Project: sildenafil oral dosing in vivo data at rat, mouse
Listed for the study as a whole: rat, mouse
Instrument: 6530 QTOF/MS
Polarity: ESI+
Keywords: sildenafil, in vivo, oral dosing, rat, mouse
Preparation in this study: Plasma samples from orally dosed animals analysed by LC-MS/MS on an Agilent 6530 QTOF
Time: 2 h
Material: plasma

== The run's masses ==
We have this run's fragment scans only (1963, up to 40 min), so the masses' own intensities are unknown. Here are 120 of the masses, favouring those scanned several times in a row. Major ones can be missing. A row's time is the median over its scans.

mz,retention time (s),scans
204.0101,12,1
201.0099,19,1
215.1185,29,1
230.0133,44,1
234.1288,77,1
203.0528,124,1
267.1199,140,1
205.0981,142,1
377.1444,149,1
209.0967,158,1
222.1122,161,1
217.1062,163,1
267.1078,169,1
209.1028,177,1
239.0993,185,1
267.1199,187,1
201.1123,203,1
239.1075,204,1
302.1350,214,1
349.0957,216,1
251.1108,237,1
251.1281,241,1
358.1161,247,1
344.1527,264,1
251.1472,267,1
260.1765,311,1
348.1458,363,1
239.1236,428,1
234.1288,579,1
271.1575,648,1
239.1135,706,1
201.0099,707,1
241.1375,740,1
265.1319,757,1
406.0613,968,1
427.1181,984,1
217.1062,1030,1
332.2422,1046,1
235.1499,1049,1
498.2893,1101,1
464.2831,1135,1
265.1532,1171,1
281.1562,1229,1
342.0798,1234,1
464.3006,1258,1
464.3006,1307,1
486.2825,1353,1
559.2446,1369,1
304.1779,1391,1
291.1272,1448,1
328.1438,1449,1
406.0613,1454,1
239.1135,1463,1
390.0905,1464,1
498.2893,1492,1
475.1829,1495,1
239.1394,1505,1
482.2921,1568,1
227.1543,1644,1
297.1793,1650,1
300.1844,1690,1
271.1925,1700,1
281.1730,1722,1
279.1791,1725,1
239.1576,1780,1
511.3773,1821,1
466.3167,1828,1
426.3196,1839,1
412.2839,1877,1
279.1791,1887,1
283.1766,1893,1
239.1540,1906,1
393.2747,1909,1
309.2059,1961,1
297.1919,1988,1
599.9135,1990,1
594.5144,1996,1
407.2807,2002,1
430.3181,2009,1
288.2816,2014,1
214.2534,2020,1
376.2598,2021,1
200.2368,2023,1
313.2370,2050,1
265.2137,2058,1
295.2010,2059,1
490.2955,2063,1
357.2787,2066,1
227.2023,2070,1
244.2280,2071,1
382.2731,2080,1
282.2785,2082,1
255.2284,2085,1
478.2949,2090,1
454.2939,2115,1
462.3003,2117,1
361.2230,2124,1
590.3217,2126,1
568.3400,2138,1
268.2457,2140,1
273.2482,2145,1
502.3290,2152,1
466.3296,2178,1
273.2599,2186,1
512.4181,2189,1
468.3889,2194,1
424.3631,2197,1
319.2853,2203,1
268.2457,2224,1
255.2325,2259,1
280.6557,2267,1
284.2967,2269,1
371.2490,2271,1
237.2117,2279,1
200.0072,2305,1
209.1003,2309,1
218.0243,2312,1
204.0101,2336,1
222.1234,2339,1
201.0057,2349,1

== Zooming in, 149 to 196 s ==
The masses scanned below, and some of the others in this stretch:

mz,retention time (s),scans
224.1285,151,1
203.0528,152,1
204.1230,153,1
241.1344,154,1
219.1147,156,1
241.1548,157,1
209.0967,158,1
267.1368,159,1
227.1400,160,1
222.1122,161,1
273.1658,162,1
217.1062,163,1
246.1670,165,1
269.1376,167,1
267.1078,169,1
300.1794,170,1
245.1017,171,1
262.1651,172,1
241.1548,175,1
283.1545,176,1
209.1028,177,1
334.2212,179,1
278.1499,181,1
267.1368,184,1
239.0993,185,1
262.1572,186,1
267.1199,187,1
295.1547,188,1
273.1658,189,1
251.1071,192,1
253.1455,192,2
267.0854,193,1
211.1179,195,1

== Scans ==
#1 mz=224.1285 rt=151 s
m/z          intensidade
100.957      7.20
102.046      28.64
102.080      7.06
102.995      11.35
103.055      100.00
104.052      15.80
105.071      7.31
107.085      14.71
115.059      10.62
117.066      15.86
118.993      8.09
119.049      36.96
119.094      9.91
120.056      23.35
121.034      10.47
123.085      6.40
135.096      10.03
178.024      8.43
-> The ion is C12H18NO3+. Confidence 0.93.

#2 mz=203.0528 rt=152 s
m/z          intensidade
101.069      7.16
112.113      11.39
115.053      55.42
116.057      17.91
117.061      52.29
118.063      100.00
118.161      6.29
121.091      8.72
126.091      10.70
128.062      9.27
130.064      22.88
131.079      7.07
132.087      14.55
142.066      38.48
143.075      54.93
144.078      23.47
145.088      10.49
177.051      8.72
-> Small ions: 142.066 C10H8N+.

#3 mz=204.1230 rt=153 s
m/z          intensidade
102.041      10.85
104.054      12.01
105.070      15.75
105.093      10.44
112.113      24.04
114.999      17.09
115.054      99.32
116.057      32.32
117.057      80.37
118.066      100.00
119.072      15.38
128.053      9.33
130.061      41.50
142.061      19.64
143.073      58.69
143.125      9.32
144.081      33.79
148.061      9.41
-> Ion formula probably C9H18NO4+. Confidence 0.58.

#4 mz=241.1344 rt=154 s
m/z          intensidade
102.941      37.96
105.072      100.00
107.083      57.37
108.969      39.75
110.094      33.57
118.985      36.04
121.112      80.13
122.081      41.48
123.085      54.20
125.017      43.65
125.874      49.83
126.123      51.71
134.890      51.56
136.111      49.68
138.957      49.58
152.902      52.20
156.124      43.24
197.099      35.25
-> Small ions: 122.081 C4H12NO3+.

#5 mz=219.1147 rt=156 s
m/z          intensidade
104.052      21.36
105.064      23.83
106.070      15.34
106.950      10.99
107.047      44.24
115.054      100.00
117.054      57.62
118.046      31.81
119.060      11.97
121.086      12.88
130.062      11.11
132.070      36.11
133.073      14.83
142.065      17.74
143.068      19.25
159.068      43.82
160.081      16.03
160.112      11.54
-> Ion formula probably C12H15N2O2+. Much of the strong signal is not assigned to this ion.

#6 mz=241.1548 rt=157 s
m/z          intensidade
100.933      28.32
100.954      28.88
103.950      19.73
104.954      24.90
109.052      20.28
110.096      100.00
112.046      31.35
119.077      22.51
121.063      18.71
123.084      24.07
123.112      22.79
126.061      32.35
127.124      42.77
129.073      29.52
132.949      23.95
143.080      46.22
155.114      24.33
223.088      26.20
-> Ion formula probably C12H21N2O3+. Much of the strong signal is not assigned to this ion.

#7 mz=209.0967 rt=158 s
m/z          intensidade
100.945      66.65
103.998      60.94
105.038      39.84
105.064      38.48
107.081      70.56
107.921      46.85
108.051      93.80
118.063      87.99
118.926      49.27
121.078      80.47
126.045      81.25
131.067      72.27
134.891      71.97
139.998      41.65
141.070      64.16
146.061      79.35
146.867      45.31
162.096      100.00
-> Small ions: 141.070 C11H9+, 107.081 C3H11N2O2+.

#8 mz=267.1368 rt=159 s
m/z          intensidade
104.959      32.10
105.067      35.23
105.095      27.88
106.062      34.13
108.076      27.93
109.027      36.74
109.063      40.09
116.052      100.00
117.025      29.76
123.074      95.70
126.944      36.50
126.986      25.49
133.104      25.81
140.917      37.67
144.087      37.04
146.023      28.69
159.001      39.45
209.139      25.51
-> No annotation.

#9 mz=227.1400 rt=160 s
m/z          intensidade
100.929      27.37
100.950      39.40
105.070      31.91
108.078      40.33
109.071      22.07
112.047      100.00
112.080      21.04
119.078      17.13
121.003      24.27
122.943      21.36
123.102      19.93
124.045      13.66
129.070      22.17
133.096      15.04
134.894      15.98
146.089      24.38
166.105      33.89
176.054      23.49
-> Small ions: 105.070 C8H9+.

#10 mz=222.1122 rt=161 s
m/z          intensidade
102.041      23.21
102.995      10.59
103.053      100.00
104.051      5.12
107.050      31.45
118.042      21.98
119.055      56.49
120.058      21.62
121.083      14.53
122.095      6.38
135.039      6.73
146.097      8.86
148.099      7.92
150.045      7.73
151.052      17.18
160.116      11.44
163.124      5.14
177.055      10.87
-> Ion formula probably C12H16NO3+. Confidence 0.60.

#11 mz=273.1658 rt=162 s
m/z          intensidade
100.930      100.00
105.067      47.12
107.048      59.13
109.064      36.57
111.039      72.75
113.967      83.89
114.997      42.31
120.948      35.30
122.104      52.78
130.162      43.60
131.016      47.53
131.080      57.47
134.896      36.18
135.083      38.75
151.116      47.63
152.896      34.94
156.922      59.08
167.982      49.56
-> No confident match or formula.

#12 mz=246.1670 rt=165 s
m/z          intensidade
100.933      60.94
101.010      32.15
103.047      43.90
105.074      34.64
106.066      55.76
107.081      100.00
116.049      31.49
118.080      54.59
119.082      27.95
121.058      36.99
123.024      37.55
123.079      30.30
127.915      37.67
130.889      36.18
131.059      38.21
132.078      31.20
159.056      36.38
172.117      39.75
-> Not annotated.

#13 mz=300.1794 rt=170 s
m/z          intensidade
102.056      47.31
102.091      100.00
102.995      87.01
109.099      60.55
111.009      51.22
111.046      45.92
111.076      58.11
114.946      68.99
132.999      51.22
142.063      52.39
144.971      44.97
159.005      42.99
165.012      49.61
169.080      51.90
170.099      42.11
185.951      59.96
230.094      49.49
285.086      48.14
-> Small ions: 102.056 C4H8NO2+.

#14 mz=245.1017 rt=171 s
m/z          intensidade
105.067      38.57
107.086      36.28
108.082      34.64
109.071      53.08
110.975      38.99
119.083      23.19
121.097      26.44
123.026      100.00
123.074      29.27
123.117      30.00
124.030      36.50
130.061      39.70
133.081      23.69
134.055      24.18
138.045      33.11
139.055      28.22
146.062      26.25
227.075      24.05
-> Small ions: 107.086 C8H11+.

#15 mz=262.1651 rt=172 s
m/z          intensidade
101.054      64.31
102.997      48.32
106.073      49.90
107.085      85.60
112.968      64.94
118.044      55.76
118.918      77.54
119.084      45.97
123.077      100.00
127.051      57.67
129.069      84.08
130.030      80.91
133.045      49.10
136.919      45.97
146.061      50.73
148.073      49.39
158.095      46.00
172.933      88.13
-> Unassigned.

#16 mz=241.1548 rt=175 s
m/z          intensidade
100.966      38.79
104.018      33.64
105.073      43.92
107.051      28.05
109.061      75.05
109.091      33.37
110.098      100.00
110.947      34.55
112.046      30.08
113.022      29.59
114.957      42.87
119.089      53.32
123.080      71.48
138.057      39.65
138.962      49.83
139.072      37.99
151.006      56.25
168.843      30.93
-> C12H21N2O3+; most likely C12H20N2O3 as [M+H]+. No structure assigned. Much of the strong signal is not assigned to this ion.

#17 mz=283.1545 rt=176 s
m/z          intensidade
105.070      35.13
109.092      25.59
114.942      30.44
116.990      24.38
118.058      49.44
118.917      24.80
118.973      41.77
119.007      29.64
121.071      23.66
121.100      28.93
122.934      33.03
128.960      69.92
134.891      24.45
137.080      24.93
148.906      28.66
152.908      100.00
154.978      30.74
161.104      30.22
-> Neutral losses: C6H10O5 to 121.100. Ion formula probably C15H23O5+. Much of the strong signal is not assigned to this ion.

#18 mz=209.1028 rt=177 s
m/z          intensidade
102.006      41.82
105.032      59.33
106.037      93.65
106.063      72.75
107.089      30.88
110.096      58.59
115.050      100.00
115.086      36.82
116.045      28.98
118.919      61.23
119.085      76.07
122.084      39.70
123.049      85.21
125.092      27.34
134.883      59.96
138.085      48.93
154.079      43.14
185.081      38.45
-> Small ions: 119.085 C9H11+, 115.086 C5H11N2O+, 115.050 C4H7N2O2+, 110.096 C7H12N+.

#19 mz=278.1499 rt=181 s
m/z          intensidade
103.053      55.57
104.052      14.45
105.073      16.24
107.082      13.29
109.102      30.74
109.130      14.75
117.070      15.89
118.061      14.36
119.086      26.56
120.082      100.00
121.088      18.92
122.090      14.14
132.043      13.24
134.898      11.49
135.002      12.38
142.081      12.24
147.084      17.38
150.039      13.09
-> Small ions: 120.082 C8H10N+, 119.086 C9H11+, 117.070 C9H9+, 109.102 C8H13+. Commonly read as 120.082 (phenylalanine immonium), though other structures fit.

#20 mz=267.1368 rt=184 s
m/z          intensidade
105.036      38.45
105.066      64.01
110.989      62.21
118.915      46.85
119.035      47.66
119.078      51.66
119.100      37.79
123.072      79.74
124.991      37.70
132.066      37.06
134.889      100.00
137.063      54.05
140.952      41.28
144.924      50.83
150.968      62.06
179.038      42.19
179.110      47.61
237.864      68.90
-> Small ions: 132.066 C5H10NO3+.

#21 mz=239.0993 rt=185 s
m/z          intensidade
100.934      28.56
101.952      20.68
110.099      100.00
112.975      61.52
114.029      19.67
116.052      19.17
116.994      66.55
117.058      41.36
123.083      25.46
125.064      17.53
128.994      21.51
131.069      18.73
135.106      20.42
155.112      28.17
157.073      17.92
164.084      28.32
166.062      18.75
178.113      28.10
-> Unassigned.

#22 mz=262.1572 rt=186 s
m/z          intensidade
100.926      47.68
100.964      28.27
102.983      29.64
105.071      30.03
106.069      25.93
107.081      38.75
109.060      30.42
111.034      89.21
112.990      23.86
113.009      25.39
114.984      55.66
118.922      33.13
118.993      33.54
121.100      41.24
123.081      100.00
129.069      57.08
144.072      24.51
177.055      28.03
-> Small ions: 129.069 C10H9+, 107.081 C3H11N2O2+, 105.071 C8H9+.

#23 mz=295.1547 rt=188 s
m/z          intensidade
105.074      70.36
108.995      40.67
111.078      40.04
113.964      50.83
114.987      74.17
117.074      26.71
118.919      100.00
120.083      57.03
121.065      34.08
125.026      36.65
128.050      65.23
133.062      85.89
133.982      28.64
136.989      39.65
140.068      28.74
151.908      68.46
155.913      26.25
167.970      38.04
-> Small ions: 128.050 C9H6N+, 121.065 C8H9O+.

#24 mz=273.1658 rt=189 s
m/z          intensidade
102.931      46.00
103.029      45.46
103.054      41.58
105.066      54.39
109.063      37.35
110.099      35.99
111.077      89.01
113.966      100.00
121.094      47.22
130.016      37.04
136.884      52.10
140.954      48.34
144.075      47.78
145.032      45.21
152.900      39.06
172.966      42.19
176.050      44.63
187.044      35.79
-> Small ions: 103.054 C8H7+.

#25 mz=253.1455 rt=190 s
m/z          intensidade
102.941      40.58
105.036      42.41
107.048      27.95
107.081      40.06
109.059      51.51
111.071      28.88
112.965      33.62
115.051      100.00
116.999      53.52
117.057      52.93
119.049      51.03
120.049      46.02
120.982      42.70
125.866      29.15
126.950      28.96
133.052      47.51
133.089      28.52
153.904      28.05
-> Unassigned.

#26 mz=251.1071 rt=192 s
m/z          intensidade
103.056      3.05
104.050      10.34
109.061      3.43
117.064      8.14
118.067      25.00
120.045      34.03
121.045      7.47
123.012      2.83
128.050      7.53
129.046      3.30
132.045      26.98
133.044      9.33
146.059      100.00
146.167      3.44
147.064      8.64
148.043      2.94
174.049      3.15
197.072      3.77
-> Small ions: 128.050 C9H6N+, 104.050 C7H6N+.

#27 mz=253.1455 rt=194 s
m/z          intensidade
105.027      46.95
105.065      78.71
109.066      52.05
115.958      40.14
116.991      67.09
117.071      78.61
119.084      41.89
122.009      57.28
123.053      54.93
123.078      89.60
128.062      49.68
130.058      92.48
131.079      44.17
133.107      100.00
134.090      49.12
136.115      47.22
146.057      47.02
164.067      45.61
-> Small ions: 117.071 C9H9+.

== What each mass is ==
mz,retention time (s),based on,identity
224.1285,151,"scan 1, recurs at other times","C12H18NO3+ (perhaps background, or a peak's tail)"
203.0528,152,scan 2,unassigned
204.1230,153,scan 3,tentatively C9H18NO4+
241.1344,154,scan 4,unassigned
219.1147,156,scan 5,tentatively C12H15N2O2+ (the spectrum may be mixed)
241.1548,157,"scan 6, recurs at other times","tentatively C12H21N2O3+ (the spectrum may be mixed) (perhaps background, or a peak's tail)"
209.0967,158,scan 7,unassigned
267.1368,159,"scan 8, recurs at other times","unassigned (perhaps background, or a peak's tail)"
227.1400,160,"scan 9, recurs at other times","unassigned (perhaps background, or a peak's tail)"
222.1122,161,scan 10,tentatively C12H16NO3+
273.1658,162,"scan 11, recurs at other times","unassigned (perhaps background, or a peak's tail)"
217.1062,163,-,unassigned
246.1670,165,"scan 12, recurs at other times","unassigned (perhaps background, or a peak's tail)"
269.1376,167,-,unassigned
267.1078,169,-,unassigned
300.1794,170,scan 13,unassigned
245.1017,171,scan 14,unassigned
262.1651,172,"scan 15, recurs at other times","unassigned (perhaps background, or a peak's tail)"
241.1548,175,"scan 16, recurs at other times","probably C12H20N2O3 [M+H]+ (the spectrum may be mixed) (perhaps background, or a peak's tail)"
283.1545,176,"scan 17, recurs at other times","tentatively C15H23O5+ (the spectrum may be mixed) (perhaps background, or a peak's tail)"
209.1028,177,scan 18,unassigned
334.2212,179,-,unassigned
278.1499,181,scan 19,unassigned
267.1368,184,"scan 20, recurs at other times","unassigned (perhaps background, or a peak's tail)"
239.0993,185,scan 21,unassigned
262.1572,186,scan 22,unassigned
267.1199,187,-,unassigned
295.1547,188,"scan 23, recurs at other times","unassigned (perhaps background, or a peak's tail)"
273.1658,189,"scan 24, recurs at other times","unassigned (perhaps background, or a peak's tail)"
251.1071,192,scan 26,unassigned
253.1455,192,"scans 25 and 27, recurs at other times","unassigned (perhaps background, or a peak's tail)"
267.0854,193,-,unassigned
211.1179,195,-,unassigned